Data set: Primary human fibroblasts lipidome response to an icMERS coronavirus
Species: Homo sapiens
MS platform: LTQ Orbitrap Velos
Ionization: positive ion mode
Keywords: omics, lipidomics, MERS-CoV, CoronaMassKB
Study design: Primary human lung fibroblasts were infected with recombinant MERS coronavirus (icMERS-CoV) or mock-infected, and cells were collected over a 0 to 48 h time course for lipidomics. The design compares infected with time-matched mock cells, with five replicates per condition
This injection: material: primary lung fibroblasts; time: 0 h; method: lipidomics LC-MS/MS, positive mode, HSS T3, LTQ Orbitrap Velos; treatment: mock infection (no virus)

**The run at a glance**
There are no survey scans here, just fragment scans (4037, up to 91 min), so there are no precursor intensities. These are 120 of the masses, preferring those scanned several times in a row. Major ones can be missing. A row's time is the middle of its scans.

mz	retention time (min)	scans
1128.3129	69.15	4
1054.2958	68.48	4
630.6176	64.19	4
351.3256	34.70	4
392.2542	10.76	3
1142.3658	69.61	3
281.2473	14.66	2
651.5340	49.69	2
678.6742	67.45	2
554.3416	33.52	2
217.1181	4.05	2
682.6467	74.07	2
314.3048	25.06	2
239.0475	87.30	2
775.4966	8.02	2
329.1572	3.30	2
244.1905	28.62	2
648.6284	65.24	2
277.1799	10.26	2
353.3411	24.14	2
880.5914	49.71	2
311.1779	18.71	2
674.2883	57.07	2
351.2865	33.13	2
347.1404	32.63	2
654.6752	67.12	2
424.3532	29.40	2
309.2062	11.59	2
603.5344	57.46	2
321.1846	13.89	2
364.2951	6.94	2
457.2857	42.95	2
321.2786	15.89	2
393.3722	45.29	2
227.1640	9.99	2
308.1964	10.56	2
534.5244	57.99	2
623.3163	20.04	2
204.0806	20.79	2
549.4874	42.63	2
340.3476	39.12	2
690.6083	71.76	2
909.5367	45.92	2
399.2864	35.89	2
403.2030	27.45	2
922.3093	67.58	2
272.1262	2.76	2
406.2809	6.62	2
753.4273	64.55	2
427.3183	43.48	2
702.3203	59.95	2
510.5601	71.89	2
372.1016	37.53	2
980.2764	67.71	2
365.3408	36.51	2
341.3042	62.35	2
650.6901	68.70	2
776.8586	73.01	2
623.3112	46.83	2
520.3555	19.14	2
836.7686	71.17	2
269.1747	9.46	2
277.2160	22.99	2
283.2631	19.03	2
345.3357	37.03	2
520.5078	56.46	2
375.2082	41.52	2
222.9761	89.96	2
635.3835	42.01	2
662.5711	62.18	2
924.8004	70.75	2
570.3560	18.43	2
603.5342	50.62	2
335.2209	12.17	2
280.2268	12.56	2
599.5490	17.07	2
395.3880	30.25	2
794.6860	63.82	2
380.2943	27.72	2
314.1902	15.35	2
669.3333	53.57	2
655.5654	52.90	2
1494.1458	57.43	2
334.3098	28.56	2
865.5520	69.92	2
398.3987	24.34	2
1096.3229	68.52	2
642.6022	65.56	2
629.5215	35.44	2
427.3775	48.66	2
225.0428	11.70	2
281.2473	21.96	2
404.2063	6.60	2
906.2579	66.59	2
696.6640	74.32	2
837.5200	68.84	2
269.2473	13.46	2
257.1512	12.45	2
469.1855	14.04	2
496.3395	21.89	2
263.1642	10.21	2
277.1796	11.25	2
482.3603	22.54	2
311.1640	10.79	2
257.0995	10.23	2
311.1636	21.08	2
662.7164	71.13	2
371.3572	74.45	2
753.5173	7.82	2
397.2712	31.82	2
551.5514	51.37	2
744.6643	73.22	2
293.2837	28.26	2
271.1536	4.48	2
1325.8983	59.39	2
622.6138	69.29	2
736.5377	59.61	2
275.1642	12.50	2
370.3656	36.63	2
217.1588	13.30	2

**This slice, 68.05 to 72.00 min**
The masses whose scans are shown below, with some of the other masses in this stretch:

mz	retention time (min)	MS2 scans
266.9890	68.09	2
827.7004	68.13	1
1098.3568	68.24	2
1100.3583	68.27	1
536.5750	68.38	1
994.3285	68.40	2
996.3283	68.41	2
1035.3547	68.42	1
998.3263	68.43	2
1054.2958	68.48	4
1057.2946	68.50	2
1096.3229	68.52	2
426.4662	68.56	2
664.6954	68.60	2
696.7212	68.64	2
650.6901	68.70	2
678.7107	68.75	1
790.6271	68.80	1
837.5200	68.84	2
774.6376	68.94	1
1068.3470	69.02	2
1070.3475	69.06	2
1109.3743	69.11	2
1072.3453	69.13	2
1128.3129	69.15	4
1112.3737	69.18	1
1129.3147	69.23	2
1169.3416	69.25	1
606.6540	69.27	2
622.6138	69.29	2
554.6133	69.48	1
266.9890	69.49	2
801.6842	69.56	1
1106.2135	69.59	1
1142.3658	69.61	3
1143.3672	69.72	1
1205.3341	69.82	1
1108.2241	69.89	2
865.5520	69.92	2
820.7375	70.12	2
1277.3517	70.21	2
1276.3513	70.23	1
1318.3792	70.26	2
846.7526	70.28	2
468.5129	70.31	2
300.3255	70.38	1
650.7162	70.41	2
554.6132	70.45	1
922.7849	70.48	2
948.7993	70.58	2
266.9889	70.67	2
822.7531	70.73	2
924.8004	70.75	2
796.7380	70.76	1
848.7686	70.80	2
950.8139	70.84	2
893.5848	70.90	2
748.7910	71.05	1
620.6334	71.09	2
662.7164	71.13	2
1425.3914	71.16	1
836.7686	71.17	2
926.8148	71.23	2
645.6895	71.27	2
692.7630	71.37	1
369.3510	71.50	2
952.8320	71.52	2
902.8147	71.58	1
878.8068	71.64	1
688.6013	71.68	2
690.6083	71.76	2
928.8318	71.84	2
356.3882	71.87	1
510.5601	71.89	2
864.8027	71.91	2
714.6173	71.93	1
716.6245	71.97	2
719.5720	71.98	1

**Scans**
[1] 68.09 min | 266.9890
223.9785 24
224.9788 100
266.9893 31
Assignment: Likely inorganic or metal-containing ion.

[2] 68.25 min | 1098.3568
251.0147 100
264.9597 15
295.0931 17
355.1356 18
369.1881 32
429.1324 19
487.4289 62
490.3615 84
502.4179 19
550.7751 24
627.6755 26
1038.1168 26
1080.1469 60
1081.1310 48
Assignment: Likely siloxane background ion. A better scan would help confirm this.

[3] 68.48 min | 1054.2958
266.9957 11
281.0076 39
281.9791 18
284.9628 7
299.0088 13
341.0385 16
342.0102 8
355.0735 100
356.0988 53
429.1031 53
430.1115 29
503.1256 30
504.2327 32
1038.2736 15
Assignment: Likely siloxane background ion. A better scan would help confirm this.

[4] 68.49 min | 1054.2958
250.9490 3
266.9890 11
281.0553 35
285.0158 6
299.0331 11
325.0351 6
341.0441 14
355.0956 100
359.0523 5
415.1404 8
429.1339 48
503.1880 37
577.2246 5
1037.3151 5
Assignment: Likely siloxane background ion. A better scan would help confirm this.

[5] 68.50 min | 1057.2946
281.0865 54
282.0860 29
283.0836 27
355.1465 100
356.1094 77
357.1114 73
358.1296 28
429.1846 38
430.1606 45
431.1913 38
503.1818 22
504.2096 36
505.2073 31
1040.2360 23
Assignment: Likely siloxane background ion. A better scan would help confirm this.

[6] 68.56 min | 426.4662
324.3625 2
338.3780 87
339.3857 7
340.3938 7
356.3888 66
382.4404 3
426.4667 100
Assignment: Ion formula C28H60NO+; adduct and structure open.
Peak assignments:
- 426.4667 precursor
- 356.3888 C23H50NO+ (C5H10 lost)
- 340.3938 C23H50N+ (C5H10O lost)
- 338.3780 C23H48N+ (C5H12O lost)

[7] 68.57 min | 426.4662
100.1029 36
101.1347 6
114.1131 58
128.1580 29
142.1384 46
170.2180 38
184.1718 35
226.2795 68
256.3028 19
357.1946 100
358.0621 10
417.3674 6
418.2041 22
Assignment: Ion formula C28H60NO+; adduct and structure open. A better scan would help confirm this. Some main peaks are unassigned, so the spectrum may be mixed.

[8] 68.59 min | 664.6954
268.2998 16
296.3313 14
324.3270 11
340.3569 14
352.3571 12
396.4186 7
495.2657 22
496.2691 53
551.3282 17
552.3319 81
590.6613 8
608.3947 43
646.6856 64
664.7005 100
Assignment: Losses from the precursor: H2O to 646.6856. Formula: undetermined. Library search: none.

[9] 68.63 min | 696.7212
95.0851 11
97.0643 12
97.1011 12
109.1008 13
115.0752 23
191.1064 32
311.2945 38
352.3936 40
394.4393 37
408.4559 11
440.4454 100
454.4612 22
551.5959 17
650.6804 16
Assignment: Losses from the precursor: C2H6O to 650.6804. Ranked ion formulas (unconfirmed): C45H94NO3+, score 0.83. Top candidate: [M+H]+ of C45H93NO3. Assuming C45H94NO3+: fragment formulas: 650.6804 C43H88NO2+, 454.4612 C29H60NO2+, 440.4454 C28H58NO2+, 408.4559 C28H58N+, 394.4393 C27H56N+, 352.3936 C24H50N+, 311.2945 C20H39O2+, 115.0752 C6H11O2+, 109.1008 C8H13+, 97.1011 C7H13+, 97.0643 C6H9O+, 95.0851 C7H11+. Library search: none.

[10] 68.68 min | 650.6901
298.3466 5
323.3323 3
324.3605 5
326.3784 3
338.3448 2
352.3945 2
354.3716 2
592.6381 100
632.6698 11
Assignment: Likely inorganic or metal-containing ion. A better scan would help confirm this.

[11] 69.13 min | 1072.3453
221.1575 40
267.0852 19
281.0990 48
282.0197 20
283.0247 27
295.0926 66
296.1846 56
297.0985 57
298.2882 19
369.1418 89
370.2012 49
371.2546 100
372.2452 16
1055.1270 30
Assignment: Likely siloxane background ion. A better scan would help confirm this.

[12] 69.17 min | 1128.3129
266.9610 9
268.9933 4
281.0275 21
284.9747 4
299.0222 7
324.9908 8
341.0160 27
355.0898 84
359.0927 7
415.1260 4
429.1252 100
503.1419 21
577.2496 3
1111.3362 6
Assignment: Likely siloxane background ion. A better scan would help confirm this.

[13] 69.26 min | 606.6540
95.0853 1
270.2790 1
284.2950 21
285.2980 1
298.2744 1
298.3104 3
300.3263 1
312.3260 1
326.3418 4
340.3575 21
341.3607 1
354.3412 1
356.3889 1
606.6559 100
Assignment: Best ion formula, uncertain: C41H84NO+.
Peak assignments:
- 606.6559 precursor
- 356.3889 C23H50NO+
- 340.3575 C22H46NO+
- 326.3418 C21H44NO+
- 312.3260 C20H42NO+
- 298.3104 C19H40NO+
- 284.2950 C18H38NO+
Candidates for C41H83NO [M+H]+, with the chance of each:
- CCCCCCCCCCCCCCCCCCCCCC(=O)NCCCCCCCCCCCCCCCCCCC (in silico): 7%
- CCCCCCCCCCCCCCCCCCCCCCCNC(=O)CCCCCCCCCCCCCCCCC (in silico): 5%
- something else: 88%

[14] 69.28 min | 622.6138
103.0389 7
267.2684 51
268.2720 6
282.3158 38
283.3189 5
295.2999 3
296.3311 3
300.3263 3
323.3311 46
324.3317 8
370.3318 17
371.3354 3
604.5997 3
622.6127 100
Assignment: Best ion formula, uncertain: C40H80NO3+. A better scan would help confirm this.
Peak assignments:
- 622.6127 precursor
- 604.5997 C40H78NO2+ (H2O lost)
- 370.3318 C22H44NO3+
- 323.3311 C22H43O+
- 300.3263 C19H42NO+
- 296.3311 C20H42N+
- 295.2999 C20H39O+
- 282.3158 C19H40N+
- 267.2684 C18H35O+
- 103.0389 C4H7O3+

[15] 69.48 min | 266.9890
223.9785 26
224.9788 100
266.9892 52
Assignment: Likely inorganic or metal-containing ion.

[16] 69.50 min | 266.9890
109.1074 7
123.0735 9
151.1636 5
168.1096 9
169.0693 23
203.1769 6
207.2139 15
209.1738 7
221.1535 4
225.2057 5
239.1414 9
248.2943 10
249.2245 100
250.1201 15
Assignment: Likely inorganic or metal-containing ion. A better scan would help confirm this.

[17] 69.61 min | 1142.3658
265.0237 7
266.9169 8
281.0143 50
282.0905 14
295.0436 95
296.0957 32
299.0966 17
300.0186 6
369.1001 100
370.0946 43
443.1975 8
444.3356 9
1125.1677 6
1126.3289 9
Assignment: Likely siloxane background ion. A better scan would help confirm this.

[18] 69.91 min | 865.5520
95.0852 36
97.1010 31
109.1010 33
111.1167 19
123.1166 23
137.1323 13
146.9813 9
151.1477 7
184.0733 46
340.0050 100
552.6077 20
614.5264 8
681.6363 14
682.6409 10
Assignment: Low-mass fragments fit 151.1477 C11H19+, 137.1323 C10H17+, 123.1166 C9H15+, 111.1167 C8H15+, 109.1010 C8H13+, 97.1010 C7H13+, 95.0852 C7H11+. Formula: undetermined. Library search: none.

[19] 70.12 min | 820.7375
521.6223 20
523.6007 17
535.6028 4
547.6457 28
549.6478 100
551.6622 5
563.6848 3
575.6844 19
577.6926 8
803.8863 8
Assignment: Ion formula C51H98NO6+; adduct and structure open. A better scan would help confirm this. Some main peaks are unassigned, so the spectrum may be mixed.

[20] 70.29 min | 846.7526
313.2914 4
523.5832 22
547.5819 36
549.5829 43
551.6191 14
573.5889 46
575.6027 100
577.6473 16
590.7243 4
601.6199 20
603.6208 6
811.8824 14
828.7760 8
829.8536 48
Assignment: Best ion formula, uncertain: C53H100NO6+.

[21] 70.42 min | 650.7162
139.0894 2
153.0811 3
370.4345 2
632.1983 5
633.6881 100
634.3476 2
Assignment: Likely inorganic or metal-containing ion. A better scan would help confirm this.

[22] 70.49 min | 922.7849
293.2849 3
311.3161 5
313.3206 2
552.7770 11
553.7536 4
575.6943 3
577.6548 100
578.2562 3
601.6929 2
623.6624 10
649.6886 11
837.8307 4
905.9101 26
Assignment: Best ion formula, uncertain: C59H104NO6+.

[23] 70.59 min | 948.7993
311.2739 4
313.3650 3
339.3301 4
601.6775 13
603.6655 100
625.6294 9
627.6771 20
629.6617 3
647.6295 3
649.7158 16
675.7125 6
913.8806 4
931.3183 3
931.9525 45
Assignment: Best ion formula, uncertain: C61H106NO6+. Likely class: Glycerolipids.
Peak assignments:
- 627.6771 C45H87+
- 625.6294 C44H81O+
- 311.2739 C23H35+

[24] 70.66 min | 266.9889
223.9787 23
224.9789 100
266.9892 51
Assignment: Likely inorganic or metal-containing ion.

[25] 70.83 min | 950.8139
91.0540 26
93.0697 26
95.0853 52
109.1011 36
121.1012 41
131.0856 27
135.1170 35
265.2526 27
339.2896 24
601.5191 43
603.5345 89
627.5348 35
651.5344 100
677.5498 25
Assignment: Level 3: TG 58:7 | C61H104O6 | [M+NH4]+.
Peak assignments:
- 677.5498 C45H73O4+
- 651.5344 C43H71O4+
- 627.5348 C41H71O4+
- 603.5345 C39H71O4+
- 601.5191 C39H69O4+
- 339.2896 C21H39O3+
- 265.2526 C18H33O+
- 135.1170 C10H15+
- 131.0856 C10H11+
- 121.1012 C9H13+
- 109.1011 C8H13+
- 95.0853 C7H11+
- 93.0697 C7H9+
- 91.0540 C7H7+

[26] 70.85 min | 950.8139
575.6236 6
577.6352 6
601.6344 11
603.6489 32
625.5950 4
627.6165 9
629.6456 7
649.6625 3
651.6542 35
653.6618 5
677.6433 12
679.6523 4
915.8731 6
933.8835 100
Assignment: Best ion formula, uncertain: C61H108NO6+. A better scan would help confirm this. Some main peaks are unassigned, so the spectrum may be mixed.

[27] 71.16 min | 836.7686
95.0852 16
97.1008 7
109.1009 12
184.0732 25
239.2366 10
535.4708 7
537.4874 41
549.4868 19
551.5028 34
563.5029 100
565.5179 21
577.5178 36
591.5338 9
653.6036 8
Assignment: triacylglycerol; TG 49:1; C52H98O6; [M+NH4]+.
Peak assignments:
- 591.5338 C38H71O4+
- 577.5178 C37H69O4+
- 565.5179 C36H69O4+
- 563.5029 C36H67O4+
- 551.5028 C35H67O4+
- 549.4868 C35H65O4+
- 537.4874 C34H65O4+
- 535.4708 C34H63O4+
- 239.2366 C16H31O+
- 109.1009 C8H13+
- 97.1008 C7H13+
- 95.0852 C7H11+

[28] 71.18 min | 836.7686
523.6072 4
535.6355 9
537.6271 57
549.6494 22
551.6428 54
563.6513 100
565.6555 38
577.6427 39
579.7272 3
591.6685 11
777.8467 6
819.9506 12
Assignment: Ion formula C52H102NO6+; adduct and structure open. A better scan would help confirm this.

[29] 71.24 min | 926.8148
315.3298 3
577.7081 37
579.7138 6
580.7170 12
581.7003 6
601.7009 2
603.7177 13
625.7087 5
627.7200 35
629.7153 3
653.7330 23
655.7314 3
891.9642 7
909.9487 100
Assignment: Best ion formula, uncertain: C59H108NO6+. A better scan would help confirm this.

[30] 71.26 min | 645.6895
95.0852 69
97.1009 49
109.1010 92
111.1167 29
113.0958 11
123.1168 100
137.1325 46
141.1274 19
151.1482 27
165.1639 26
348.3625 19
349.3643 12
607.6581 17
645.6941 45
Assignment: Best ion formula, uncertain: C45H89O+.
Peak assignments:
- 645.6941 precursor
- 165.1639 C12H21+
- 151.1482 C11H19+
- 141.1274 C9H17O+
- 137.1325 C10H17+
- 123.1168 C9H15+
- 113.0958 C7H13O+
- 111.1167 C8H15+
- 109.1010 C8H13+
- 97.1009 C7H13+
- 95.0852 C7H11+

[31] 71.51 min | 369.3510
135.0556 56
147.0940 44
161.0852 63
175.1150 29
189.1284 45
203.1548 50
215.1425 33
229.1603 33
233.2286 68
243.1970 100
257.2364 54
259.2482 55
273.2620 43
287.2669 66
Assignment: Ion formula C27H45+; adduct and structure open. A better scan would help confirm this. Some main peaks are unassigned, so the spectrum may be mixed.

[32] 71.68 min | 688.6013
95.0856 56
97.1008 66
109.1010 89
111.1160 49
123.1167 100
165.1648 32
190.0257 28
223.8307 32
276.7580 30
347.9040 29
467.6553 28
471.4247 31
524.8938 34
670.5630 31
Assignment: Best ion formula, uncertain: C47H78NO2+.
Peak assignments:
- 123.1167 C9H15+
- 111.1160 C8H15+
- 109.1010 C8H13+
- 97.1008 C7H13+
- 95.0856 C7H11+
Candidates for C47H77NO2 [M+H]+, with the chance of each:
- C=CC(=O)OC1CCC(C(=CC2CCC(N(C3CCC(C4CCCCC4)CC3)C3CCC(C4CCCCC4)CC3)CC2)C2CCCCC2)CC1: 14%
- something else: 86%

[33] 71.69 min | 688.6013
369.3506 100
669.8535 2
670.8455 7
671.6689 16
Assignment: CE 20:5, C47H74O2, [M+NH4]+; cholesteryl ester by its class-specific fragments.
Peak assignments:
- 369.3506 C27H45+

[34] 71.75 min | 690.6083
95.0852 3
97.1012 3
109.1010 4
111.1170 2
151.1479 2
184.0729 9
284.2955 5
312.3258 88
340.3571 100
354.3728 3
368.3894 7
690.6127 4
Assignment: Best ion formula, uncertain: C47H78NO2+. The selected precursor is its M+2 isotope peak.

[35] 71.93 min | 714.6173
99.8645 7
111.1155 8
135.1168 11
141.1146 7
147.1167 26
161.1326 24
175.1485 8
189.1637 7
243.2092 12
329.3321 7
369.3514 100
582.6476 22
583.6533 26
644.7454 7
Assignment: Level 3: CE 22:6 | C49H76O2 | [M+NH4]+.
Peak assignments:
- 369.3514 C27H45+
- 189.1637 C14H21+
- 175.1485 C13H19+
- 161.1326 C12H17+
- 147.1167 C11H15+
- 135.1168 C10H15+

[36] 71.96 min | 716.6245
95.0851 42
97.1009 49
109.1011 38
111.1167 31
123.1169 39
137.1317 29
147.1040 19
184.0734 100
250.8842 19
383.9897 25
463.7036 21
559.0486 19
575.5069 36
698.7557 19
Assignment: Low-mass fragments fit 137.1317 C10H17+, 123.1169 C9H15+, 111.1167 C8H15+, 109.1011 C8H13+, 97.1009 C7H13+, 95.0851 C7H11+. Formula: undetermined. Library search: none.

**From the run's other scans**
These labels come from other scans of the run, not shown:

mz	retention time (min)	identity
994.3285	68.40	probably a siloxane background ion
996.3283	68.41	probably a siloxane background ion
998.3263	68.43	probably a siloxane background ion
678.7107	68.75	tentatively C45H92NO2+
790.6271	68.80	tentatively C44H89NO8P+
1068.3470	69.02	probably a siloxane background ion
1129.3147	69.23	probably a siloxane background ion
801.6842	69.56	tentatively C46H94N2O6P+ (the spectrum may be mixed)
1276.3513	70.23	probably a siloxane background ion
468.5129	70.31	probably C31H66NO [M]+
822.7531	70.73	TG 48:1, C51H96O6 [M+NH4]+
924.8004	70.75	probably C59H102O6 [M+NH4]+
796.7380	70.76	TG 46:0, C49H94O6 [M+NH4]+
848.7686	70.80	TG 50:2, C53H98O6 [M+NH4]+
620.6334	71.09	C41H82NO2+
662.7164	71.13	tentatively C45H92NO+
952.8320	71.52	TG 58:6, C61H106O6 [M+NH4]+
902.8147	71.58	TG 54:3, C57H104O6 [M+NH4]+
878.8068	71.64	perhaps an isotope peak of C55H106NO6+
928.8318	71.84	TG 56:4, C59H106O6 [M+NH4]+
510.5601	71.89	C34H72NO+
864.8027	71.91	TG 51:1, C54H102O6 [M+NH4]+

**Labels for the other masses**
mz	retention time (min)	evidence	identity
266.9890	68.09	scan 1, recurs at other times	probably an inorganic or metal-containing ion (perhaps background, or a peak's tail)
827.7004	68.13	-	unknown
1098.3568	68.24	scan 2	probably a siloxane background ion
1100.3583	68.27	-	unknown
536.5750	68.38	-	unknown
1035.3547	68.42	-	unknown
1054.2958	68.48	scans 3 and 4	probably a siloxane background ion
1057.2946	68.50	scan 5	probably a siloxane background ion
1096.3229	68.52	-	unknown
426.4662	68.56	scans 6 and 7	C28H60NO+
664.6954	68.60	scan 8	unknown
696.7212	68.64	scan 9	unknown
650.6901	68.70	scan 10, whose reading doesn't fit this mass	unknown
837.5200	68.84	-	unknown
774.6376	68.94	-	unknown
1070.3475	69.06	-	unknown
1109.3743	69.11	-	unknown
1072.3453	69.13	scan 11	probably a siloxane background ion
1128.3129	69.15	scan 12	probably a siloxane background ion
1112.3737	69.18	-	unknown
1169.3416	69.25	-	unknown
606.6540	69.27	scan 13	tentatively C41H84NO+
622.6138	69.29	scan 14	tentatively C40H80NO3+
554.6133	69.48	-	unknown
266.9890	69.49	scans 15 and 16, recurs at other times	probably an inorganic or metal-containing ion (perhaps background, or a peak's tail)
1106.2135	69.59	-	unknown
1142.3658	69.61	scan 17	probably a siloxane background ion
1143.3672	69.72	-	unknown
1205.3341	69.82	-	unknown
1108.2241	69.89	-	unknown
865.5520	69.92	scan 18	unknown
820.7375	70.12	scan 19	probably C51H98NO6+ (the spectrum may be mixed)
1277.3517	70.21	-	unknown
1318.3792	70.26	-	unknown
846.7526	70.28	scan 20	tentatively C53H100NO6+
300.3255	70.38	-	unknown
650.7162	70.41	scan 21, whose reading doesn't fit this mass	unknown
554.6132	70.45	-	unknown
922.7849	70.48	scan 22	tentatively C59H104NO6+
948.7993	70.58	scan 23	tentatively C61H106NO6+
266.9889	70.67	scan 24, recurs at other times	probably an inorganic or metal-containing ion (perhaps background, or a peak's tail)
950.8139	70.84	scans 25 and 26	TG 58:7, C61H104O6 [M+NH4]+
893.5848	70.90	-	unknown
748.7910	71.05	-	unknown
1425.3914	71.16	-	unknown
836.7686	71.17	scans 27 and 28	TG 49:1, C52H98O6 [M+NH4]+
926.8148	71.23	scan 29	tentatively C59H108NO6+
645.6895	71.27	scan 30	tentatively C45H89O+
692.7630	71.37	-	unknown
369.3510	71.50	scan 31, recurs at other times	probably C27H45+ (the spectrum may be mixed) (perhaps background, or a peak's tail)
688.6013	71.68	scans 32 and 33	CE 20:5, C47H74O2 [M+NH4]+
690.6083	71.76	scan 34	perhaps an isotope peak of C47H78NO2+
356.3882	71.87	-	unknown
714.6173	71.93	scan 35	CE 22:6, C49H76O2 [M+NH4]+
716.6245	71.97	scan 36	unknown
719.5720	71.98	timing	probably [M+Na]+ of the molecule that gives 714.6173 (CE 22:6)

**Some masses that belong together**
- At 71.93 min, 2 masses probably come from one molecule, CE 22:6 (C49H76O2): 714.6173 [M+NH4]+ and 719.5720 [M+Na]+.